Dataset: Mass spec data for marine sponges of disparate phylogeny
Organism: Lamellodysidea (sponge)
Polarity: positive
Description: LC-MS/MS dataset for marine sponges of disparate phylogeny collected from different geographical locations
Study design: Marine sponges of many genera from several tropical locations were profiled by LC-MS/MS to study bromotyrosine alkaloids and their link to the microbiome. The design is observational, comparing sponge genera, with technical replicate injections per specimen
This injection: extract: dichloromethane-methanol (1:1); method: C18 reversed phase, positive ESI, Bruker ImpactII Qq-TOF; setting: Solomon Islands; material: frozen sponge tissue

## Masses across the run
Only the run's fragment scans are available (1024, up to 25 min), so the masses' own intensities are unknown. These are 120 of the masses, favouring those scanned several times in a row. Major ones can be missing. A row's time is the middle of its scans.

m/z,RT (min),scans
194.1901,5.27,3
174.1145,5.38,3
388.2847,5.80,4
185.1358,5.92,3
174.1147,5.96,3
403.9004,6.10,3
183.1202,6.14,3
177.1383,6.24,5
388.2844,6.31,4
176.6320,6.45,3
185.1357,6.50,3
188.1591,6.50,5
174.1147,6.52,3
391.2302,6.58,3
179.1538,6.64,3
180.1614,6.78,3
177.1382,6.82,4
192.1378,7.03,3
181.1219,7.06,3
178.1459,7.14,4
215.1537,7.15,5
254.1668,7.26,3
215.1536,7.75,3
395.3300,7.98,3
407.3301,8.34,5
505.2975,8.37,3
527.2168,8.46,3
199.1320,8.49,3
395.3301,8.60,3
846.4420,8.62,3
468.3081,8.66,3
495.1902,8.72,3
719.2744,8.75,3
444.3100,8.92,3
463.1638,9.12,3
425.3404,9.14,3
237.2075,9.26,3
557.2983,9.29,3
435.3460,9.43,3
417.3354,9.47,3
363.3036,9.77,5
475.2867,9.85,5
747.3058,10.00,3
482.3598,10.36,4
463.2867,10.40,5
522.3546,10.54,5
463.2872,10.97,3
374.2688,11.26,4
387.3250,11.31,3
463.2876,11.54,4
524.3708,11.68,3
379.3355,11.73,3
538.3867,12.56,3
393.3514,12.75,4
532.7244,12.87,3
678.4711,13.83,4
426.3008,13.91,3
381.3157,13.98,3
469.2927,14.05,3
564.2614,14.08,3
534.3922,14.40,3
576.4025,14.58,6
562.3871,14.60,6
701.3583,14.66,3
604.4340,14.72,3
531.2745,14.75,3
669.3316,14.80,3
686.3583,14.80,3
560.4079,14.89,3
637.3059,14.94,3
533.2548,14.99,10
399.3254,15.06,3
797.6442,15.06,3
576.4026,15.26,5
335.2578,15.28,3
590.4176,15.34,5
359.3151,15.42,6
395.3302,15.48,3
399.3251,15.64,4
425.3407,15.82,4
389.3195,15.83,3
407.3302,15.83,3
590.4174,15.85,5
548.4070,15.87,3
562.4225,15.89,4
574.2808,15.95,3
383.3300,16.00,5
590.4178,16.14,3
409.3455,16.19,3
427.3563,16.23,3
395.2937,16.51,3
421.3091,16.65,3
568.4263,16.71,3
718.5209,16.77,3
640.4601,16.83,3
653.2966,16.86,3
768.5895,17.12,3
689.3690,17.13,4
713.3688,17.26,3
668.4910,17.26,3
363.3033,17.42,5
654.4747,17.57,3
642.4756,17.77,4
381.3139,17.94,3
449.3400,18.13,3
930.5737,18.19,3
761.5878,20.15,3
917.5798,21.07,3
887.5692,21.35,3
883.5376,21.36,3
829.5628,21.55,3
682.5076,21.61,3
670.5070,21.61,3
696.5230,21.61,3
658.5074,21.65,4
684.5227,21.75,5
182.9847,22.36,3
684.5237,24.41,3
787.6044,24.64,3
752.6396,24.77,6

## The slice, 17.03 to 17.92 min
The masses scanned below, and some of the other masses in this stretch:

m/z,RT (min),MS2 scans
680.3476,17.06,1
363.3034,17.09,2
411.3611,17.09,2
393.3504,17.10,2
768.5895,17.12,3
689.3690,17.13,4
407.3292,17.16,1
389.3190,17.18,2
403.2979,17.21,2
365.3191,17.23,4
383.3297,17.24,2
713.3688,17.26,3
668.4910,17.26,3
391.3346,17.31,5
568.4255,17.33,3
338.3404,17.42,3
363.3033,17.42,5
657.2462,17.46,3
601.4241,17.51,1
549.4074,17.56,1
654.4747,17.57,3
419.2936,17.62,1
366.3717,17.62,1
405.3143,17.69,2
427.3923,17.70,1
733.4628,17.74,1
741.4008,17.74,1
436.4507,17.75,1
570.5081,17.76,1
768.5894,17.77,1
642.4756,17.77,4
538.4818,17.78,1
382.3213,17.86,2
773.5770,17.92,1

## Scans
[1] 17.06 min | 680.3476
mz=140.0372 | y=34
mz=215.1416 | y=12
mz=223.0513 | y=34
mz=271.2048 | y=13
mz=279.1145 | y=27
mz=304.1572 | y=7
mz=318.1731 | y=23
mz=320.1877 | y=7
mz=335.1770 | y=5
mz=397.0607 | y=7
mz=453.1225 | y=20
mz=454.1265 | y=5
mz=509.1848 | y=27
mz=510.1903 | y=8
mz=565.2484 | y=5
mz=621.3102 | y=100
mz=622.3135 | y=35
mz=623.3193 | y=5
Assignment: Formula only (level 4): C37H42FN9O3, [M+H]+.
Peaks: 279.1145 C14H16FN2O3+; 318.1731 C16H21FN5O+; 453.1225 C23H14FN8O2+; 509.1848 C27H22FN8O2+; 621.3102 C35H38FN8O2+

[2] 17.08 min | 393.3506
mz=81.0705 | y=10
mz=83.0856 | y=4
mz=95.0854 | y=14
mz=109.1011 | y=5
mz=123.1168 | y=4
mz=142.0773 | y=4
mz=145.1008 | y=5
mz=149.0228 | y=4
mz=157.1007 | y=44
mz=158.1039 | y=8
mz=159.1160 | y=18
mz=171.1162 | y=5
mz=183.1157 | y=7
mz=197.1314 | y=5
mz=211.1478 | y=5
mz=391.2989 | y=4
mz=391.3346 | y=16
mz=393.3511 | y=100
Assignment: Tentative composition C29H45+. This ion alone may not settle the call.
Peaks: 81.0705 C6H9+; 83.0856 C6H11+; 95.0854 C7H11+; 109.1011 C8H13+; 123.1168 C9H15+; 145.1008 C11H13+; 157.1007 C12H13+; 159.1160 C12H15+; 171.1162 C13H15+; 183.1157 C14H15+; 197.1314 C15H17+; 211.1478 C16H19+; 393.3511 C29H45+ (precursor)

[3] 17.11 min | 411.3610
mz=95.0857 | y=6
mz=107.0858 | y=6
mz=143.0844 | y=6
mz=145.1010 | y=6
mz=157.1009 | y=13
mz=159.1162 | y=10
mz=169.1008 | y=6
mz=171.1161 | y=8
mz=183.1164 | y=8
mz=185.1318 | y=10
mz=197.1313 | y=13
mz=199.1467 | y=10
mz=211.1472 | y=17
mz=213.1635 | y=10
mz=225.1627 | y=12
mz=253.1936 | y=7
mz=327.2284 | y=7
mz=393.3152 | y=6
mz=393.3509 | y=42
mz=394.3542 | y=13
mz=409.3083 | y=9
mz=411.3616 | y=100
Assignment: The ion is C29H47O+. Class: Steroids and steroid derivatives.
Peaks: 95.0857 C7H11+; 107.0858 C8H11+; 145.1010 C11H13+; 157.1009 C12H13+; 159.1162 C12H15+; 169.1008 C13H13+; 171.1161 C13H15+; 183.1164 C14H15+; 185.1318 C14H17+; 197.1313 C15H17+; 211.1472 C16H19+; 213.1635 C16H21+; 225.1627 C17H21+; 253.1936 C19H25+; 393.3509 C29H45+; 411.3616 C29H47O+ (precursor)

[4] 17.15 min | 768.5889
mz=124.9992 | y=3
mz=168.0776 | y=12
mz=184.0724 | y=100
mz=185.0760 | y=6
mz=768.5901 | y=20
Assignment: Level 3: PC O-36:4 | C44H82NO7P | [M+H]+.
Peaks: 168.0776 C5H15NO3P+; 184.0724 C5H15NO4P+; 768.5901 C44H83NO7P+ (precursor)

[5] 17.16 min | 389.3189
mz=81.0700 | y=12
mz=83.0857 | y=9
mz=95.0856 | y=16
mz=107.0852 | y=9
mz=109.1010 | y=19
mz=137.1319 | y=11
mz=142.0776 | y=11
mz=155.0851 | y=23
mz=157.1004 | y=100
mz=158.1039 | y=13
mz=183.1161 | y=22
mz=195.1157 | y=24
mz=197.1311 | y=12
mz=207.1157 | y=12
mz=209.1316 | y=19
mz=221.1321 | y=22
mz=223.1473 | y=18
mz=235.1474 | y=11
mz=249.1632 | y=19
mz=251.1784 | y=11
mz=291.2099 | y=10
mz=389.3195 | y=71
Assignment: Tentative composition C29H41+. This ion alone may not settle the call.
Peaks: 81.0700 C6H9+; 83.0857 C6H11+; 95.0856 C7H11+; 107.0852 C8H11+; 109.1010 C8H13+; 137.1319 C10H17+; 142.0776 C11H10+•; 155.0851 C12H11+; 157.1004 C12H13+; 183.1161 C14H15+; 195.1157 C15H15+; 207.1157 C16H15+; 209.1316 C16H17+; 221.1321 C17H17+; 223.1473 C17H19+; 235.1474 C18H19+; 249.1632 C19H21+; 251.1784 C19H23+; 291.2099 C22H27+; 389.3195 C29H41+ (precursor)

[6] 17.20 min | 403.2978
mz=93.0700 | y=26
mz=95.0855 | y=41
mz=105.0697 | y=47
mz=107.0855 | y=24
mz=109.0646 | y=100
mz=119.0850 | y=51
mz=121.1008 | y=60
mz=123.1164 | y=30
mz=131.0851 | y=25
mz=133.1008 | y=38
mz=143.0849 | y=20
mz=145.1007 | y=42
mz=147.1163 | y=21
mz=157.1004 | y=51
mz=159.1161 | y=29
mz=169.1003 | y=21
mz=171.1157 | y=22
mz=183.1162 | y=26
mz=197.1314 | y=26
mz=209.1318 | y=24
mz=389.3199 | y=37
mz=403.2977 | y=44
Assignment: Formula candidates: C22H44O4P+ 0.71. If right, neutral C22H43O4P, [M+H]+. If C22H44O4P+: peaks explained: 197.1314 C15H17+, 183.1162 C14H15+, 171.1157 C13H15+, 169.1003 C13H13+, 159.1161 C12H15+, 157.1004 C12H13+, 147.1163 C11H15+, 145.1007 C11H13+, 143.0849 C11H11+, 133.1008 C10H13+, 131.0851 C10H11+, 123.1164 C9H15+, 121.1008 C9H13+, 119.0850 C9H11+, 109.0646 C7H9O+, 107.0855 C8H11+, 105.0697 C8H9+, 95.0855 C7H11+, 93.0700 C7H9+.

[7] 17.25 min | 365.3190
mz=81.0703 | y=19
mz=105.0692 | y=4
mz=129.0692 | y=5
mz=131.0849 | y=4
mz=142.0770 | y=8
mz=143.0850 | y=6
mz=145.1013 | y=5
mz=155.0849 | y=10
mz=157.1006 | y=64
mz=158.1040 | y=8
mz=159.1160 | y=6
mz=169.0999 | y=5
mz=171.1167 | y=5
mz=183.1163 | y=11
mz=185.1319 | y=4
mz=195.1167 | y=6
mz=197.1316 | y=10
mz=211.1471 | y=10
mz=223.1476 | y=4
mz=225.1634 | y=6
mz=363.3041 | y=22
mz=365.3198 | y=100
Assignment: The ion is C27H41+.
Peaks: 81.0703 C6H9+; 105.0692 C8H9+; 129.0692 C10H9+; 131.0849 C10H11+; 142.0770 C11H10+•; 143.0850 C11H11+; 145.1013 C11H13+; 155.0849 C12H11+; 157.1006 C12H13+; 159.1160 C12H15+; 171.1167 C13H15+; 183.1163 C14H15+; 185.1319 C14H17+; 195.1167 C15H15+; 197.1316 C15H17+; 211.1471 C16H19+; 223.1476 C17H19+; 225.1634 C17H21+; 365.3198 C27H41+ (precursor)

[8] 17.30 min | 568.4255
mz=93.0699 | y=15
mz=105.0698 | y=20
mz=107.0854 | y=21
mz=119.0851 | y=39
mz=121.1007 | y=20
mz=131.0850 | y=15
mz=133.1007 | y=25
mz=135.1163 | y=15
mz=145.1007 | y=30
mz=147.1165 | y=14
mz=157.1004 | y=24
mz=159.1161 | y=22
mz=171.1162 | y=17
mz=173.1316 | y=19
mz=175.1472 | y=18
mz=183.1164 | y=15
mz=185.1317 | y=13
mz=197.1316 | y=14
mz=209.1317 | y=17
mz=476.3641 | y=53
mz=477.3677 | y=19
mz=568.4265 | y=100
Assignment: Low-mass fragments fit 173.1316 C13H17+, 171.1162 C13H15+, 159.1161 C12H15+, 157.1004 C12H13+, 147.1165 C11H15+, 145.1007 C11H13+, 135.1163 C10H15+, 133.1007 C10H13+, 131.0850 C10H11+, 121.1007 C9H13+, 119.0851 C9H11+, 107.0854 C8H11+, 105.0698 C8H9+, 93.0699 C7H9+. Formula candidates: C38H54N3O+ 0.10.

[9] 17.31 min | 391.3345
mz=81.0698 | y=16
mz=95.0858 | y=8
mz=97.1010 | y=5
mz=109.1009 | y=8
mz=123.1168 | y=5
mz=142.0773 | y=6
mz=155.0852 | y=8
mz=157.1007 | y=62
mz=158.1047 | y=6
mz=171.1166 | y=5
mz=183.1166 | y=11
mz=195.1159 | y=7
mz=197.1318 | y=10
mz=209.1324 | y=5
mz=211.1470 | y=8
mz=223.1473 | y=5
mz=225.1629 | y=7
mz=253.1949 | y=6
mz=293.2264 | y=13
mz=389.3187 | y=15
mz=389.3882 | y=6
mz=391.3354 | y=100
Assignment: Tentative composition C29H43+. This ion alone may not settle the call.
Peaks: 81.0698 C6H9+; 95.0858 C7H11+; 97.1010 C7H13+; 109.1009 C8H13+; 123.1168 C9H15+; 142.0773 C11H10+•; 155.0852 C12H11+; 157.1007 C12H13+; 171.1166 C13H15+; 183.1166 C14H15+; 195.1159 C15H15+; 197.1318 C15H17+; 209.1324 C16H17+; 211.1470 C16H19+; 223.1473 C17H19+; 225.1629 C17H21+; 253.1949 C19H25+; 293.2264 C22H29+; 391.3354 C29H43+ (precursor)

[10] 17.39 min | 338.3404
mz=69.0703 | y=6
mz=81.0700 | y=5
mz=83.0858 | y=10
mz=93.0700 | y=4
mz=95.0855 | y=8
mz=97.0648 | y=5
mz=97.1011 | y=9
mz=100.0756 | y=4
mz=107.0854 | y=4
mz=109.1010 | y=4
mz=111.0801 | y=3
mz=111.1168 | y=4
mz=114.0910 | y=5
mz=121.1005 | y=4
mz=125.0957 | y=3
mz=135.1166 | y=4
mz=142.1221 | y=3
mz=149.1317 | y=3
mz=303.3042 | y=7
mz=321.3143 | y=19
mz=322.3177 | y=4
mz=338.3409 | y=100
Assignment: Ion C22H44NO+, likely [M+H]+ of C22H43NO; structure open. Class: Fatty Acyls.
Peaks: 69.0703 C5H9+; 81.0700 C6H9+; 83.0858 C6H11+; 93.0700 C7H9+; 95.0855 C7H11+; 97.0648 C6H9O+; 97.1011 C7H13+; 100.0756 C5H10NO+; 107.0854 C8H11+; 109.1010 C8H13+; 111.0801 C7H11O+; 111.1168 C8H15+; 114.0910 C6H12NO+; 121.1005 C9H13+; 125.0957 C8H13O+; 135.1166 C10H15+; 142.1221 C8H16NO+; 149.1317 C11H17+; 303.3042 C22H39+; 321.3143 C22H41O+; 338.3409 C22H44NO+ (precursor)

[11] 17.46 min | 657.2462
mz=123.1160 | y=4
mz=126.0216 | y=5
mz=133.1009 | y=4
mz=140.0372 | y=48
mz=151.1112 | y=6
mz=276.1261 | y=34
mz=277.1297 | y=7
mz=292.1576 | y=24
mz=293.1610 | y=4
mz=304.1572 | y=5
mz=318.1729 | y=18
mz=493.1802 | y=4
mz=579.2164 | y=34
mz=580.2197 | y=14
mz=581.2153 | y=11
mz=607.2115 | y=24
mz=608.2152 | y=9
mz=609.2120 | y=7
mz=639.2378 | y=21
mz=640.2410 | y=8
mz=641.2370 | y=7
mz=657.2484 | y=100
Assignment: Mass differences fit H2O to 639.2378. Low-mass fragments fit 133.1009 C10H13+, 123.1160 C9H15+.

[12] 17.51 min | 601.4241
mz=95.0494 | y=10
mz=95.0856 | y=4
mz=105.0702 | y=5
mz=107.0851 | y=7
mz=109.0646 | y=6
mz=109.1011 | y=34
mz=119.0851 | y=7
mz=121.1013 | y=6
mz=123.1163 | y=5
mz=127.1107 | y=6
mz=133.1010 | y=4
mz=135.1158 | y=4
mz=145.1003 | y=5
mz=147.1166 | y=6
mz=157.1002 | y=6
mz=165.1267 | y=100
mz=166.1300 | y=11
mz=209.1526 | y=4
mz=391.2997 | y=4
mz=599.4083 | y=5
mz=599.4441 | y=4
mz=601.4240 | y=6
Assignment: The ion is C40H57O4+. Class: Prenol lipids.
Peaks: 95.0494 C6H7O+; 95.0856 C7H11+; 105.0702 C8H9+; 107.0851 C8H11+; 109.0646 C7H9O+; 109.1011 C8H13+; 119.0851 C9H11+; 121.1013 C9H13+; 123.1163 C9H15+; 127.1107 C8H15O+; 133.1010 C10H13+; 145.1003 C11H13+; 147.1166 C11H15+; 157.1002 C12H13+; 165.1267 C11H17O+; 209.1526 C13H21O2+; 391.2997 C28H39O+; 601.4240 C40H57O4+ (precursor)

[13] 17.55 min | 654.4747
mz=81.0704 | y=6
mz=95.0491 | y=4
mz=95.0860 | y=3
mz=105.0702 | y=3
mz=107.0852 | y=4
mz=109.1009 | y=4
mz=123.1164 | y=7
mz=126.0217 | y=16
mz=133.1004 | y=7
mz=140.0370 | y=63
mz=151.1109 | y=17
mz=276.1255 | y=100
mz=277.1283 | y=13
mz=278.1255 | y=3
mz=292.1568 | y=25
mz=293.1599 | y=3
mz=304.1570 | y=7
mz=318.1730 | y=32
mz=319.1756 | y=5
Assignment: Low-mass fragments fit 133.1004 C10H13+, 123.1164 C9H15+, 81.0704 C6H9+.

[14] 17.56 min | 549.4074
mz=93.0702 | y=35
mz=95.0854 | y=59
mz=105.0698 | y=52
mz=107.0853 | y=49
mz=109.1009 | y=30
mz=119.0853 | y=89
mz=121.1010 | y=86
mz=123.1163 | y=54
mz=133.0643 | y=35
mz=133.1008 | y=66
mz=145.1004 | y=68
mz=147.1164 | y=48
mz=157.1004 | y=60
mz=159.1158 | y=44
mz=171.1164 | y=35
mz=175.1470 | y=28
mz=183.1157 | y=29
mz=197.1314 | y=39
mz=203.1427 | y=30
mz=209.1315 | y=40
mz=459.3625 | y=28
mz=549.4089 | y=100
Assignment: Tentative composition C40H53O+.
Peaks: 93.0702 C7H9+; 95.0854 C7H11+; 105.0698 C8H9+; 107.0853 C8H11+; 109.1009 C8H13+; 119.0853 C9H11+; 121.1010 C9H13+; 123.1163 C9H15+; 133.0643 C9H9O+; 133.1008 C10H13+; 145.1004 C11H13+; 147.1164 C11H15+; 157.1004 C12H13+; 159.1158 C12H15+; 171.1164 C13H15+; 175.1470 C13H19+; 183.1157 C14H15+; 197.1314 C15H17+; 203.1427 C14H19O+; 209.1315 C16H17+; 459.3625 C33H47O+; 549.4089 C40H53O+ (precursor)

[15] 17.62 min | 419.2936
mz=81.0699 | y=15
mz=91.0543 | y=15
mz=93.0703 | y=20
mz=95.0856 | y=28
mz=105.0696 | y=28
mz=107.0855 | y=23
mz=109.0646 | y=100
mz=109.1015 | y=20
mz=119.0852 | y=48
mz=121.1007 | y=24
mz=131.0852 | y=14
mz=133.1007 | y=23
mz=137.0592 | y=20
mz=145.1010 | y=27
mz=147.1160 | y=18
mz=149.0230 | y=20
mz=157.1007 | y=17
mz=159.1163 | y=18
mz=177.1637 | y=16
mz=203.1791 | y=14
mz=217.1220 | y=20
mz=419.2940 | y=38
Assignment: The ion is C29H39O2+.
Peaks: 81.0699 C6H9+; 91.0543 C7H7+; 93.0703 C7H9+; 95.0856 C7H11+; 105.0696 C8H9+; 107.0855 C8H11+; 109.0646 C7H9O+; 109.1015 C8H13+; 119.0852 C9H11+; 121.1007 C9H13+; 131.0852 C10H11+; 133.1007 C10H13+; 137.0592 C8H9O2+; 145.1010 C11H13+; 147.1160 C11H15+; 157.1007 C12H13+; 159.1163 C12H15+; 177.1637 C13H21+; 203.1791 C15H23+; 217.1220 C14H17O2+; 419.2940 C29H39O2+ (precursor)

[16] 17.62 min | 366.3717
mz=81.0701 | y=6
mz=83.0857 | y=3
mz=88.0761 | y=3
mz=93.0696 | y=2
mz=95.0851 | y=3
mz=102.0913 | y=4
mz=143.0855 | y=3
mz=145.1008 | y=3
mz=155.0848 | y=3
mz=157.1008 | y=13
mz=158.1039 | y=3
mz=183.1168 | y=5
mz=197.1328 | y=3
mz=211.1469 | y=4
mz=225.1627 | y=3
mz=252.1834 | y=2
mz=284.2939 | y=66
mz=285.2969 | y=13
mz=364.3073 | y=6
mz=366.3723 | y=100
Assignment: Tentative composition C24H48NO+.
Peaks: 81.0701 C6H9+; 83.0857 C6H11+; 88.0761 C4H10NO+; 95.0851 C7H11+; 102.0913 C5H12NO+; 284.2939 C18H38NO+; 366.3723 C24H48NO+ (precursor)

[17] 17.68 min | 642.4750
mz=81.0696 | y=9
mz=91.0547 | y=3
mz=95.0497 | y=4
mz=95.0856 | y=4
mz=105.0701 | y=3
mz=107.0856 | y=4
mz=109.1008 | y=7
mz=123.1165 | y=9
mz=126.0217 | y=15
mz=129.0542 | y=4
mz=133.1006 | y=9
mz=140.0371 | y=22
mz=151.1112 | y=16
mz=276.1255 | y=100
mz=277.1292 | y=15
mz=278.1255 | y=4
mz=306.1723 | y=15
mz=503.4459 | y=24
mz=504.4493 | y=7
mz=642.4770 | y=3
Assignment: Low-mass fragments fit 133.1006 C10H13+, 123.1165 C9H15+, 109.1008 C8H13+, 81.0696 C6H9+.

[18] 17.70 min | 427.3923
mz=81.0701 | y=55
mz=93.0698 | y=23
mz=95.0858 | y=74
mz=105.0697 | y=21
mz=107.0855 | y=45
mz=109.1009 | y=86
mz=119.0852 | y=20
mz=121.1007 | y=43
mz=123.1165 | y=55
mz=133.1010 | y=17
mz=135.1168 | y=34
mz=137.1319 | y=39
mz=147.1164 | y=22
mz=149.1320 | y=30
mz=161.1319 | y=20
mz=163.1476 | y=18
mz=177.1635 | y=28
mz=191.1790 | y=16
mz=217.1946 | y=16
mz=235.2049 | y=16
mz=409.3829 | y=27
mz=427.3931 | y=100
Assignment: Ion C30H51O+, likely [M+H]+ of C30H50O; structure open. Class: Prenol lipids.
Peaks: 81.0701 C6H9+; 93.0698 C7H9+; 95.0858 C7H11+; 105.0697 C8H9+; 107.0855 C8H11+; 109.1009 C8H13+; 119.0852 C9H11+; 121.1007 C9H13+; 123.1165 C9H15+; 133.1010 C10H13+; 135.1168 C10H15+; 137.1319 C10H17+; 147.1164 C11H15+; 149.1320 C11H17+; 161.1319 C12H17+; 163.1476 C12H19+; 177.1635 C13H21+; 191.1790 C14H23+; 217.1946 C16H25+; 235.2049 C16H27O+; 409.3829 C30H49+; 427.3931 C30H51O+ (precursor)
Candidates for C30H50O [M+H]+, with the chance of each: Friedelin, CC1C(=O)CCC2C1(C)CCC1C2(C)CCC2(C)C3CC(C)(C)CCC3(C)CCC12C: 0.48; Germanicol, CC1(C)C=C2C3CCC4C5(C)CCC(O)C(C)(C)C5CCC4(C)C3(C)CCC2(C)CC1: 0.08; CC1C(=O)CCC2C1(C)CCC1(C)C3(C)CCC4(C)CCC(C)(C)CC4C3CCC21C: 0.05; CC1CC(C)(C)CC2C1CCC1(C)C3CCC4(C)C(C)C(=O)CCC4C3(C)CCC21C: 0.03; other: 0.36

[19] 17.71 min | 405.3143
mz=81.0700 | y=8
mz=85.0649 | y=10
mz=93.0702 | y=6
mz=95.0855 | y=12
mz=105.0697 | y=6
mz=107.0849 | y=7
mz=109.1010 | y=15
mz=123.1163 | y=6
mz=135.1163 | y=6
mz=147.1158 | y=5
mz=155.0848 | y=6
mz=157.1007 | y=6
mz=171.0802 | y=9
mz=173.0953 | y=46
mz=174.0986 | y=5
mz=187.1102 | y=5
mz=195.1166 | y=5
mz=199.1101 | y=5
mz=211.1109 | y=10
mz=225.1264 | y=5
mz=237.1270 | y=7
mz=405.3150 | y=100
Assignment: Tentative composition C29H41O+.
Peaks: 81.0700 C6H9+; 85.0649 C5H9O+; 93.0702 C7H9+; 95.0855 C7H11+; 105.0697 C8H9+; 107.0849 C8H11+; 109.1010 C8H13+; 123.1163 C9H15+; 135.1163 C10H15+; 147.1158 C11H15+; 155.0848 C12H11+; 157.1007 C12H13+; 171.0802 C12H11O+; 173.0953 C12H13O+; 195.1166 C15H15+; 211.1109 C15H15O+; 225.1264 C16H17O+; 237.1270 C17H17O+; 405.3150 C29H41O+ (precursor)

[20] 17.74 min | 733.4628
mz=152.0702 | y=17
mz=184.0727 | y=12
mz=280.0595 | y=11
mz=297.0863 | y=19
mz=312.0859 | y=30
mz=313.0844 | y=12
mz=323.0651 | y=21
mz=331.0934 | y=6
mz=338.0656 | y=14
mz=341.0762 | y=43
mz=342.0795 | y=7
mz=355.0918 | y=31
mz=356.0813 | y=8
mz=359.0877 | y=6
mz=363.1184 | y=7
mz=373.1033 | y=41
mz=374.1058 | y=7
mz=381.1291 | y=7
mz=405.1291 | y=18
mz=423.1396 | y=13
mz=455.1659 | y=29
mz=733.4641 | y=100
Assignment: Unknown.

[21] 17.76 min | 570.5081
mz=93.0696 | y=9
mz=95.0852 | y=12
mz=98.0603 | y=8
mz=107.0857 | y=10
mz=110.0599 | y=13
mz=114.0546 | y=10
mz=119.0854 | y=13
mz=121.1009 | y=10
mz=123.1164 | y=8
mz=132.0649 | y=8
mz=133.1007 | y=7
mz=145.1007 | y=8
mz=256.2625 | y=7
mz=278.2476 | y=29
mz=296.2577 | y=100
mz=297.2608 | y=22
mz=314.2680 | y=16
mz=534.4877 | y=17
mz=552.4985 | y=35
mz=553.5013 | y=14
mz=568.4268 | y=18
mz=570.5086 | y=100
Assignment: A weak lead: Cer 34:1;O4, C34H67NO5, [M+H]+.
Peaks: 93.0696 C7H9+; 95.0852 C7H11+; 98.0603 C5H8NO+; 107.0857 C8H11+; 110.0599 C6H8NO+; 114.0546 C5H8NO2+; 119.0854 C9H11+; 121.1009 C9H13+; 123.1164 C9H15+; 132.0649 C5H10NO3+; 133.1007 C10H13+; 145.1007 C11H13+; 256.2625 C16H34NO+; 278.2476 C18H32NO+; 296.2577 C18H34NO2+; 314.2680 C18H36NO3+; 534.4877 C34H64NO3+; 552.4985 C34H66NO4+; 570.5086 C34H68NO5+ (precursor)

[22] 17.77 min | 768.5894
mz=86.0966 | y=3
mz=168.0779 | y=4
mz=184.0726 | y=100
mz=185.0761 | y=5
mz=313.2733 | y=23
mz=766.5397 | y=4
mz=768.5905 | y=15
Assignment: Level 3: PC O-36:4 | C44H82NO7P | [M+H]+.
Peaks: 184.0726 C5H15NO4P+; 313.2733 C19H37O3+; 768.5905 C44H83NO7P+ (precursor)

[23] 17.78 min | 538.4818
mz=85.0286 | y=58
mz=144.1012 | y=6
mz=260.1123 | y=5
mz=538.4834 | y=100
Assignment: The ion is C33H64NO4+. Class: Fatty Acyls.
Peaks: 85.0286 C4H5O2+; 144.1012 C7H14NO2+; 538.4834 C33H64NO4+ (precursor)

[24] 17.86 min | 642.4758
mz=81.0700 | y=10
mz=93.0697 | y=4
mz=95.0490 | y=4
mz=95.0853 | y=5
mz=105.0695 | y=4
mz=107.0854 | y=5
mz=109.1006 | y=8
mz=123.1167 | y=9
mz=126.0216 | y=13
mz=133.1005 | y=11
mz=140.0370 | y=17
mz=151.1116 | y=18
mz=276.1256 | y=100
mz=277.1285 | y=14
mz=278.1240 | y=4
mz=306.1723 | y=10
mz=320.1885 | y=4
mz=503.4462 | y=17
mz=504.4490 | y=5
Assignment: Low-mass fragments fit 133.1005 C10H13+, 123.1167 C9H15+, 109.1006 C8H13+, 107.0854 C8H11+, 81.0700 C6H9+.

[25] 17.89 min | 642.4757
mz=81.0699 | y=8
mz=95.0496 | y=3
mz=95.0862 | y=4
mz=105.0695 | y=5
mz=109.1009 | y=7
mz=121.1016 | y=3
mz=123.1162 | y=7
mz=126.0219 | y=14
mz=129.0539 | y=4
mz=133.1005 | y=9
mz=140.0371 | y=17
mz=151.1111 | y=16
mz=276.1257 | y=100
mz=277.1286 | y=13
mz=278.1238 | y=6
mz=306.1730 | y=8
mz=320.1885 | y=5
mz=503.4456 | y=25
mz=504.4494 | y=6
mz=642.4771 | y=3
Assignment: Low-mass fragments fit 133.1005 C10H13+, 123.1162 C9H15+, 109.1009 C8H13+, 81.0699 C6H9+.

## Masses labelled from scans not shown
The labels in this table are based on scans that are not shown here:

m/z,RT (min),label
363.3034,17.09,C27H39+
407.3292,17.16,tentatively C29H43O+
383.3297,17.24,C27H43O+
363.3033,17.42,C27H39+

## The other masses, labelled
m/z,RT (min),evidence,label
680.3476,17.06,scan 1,probably C37H42FN9O3 [M+H]+
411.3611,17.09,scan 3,C29H47O+
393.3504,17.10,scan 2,tentatively C29H45+
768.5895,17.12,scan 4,"PC O-36:4, C44H82NO7P [M+H]+"
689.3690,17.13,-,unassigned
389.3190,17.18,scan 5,tentatively C29H41+
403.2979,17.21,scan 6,unassigned
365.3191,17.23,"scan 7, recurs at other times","C27H41+ (perhaps background, or a peak's tail)"
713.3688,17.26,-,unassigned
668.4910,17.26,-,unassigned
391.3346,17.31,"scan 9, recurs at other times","tentatively C29H43+ (perhaps background, or a peak's tail)"
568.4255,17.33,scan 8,unassigned
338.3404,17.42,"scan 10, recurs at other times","probably C22H43NO [M+H]+ (perhaps background, or a peak's tail)"
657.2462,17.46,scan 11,unassigned
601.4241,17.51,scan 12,C40H57O4+
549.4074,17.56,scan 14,tentatively C40H53O+
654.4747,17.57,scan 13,unassigned
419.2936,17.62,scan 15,C29H39O2+
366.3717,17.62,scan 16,tentatively C24H48NO+
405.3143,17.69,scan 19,tentatively C29H41O+
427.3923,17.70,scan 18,probably C30H50O [M+H]+
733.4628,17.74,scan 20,unassigned
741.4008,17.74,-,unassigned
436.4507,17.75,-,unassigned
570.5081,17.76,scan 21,"tentatively Cer 34:1;O4, C34H67NO5 [M+H]+"
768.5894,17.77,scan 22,"PC O-36:4, C44H82NO7P [M+H]+"
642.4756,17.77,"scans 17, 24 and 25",unassigned
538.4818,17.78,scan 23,C33H64NO4+
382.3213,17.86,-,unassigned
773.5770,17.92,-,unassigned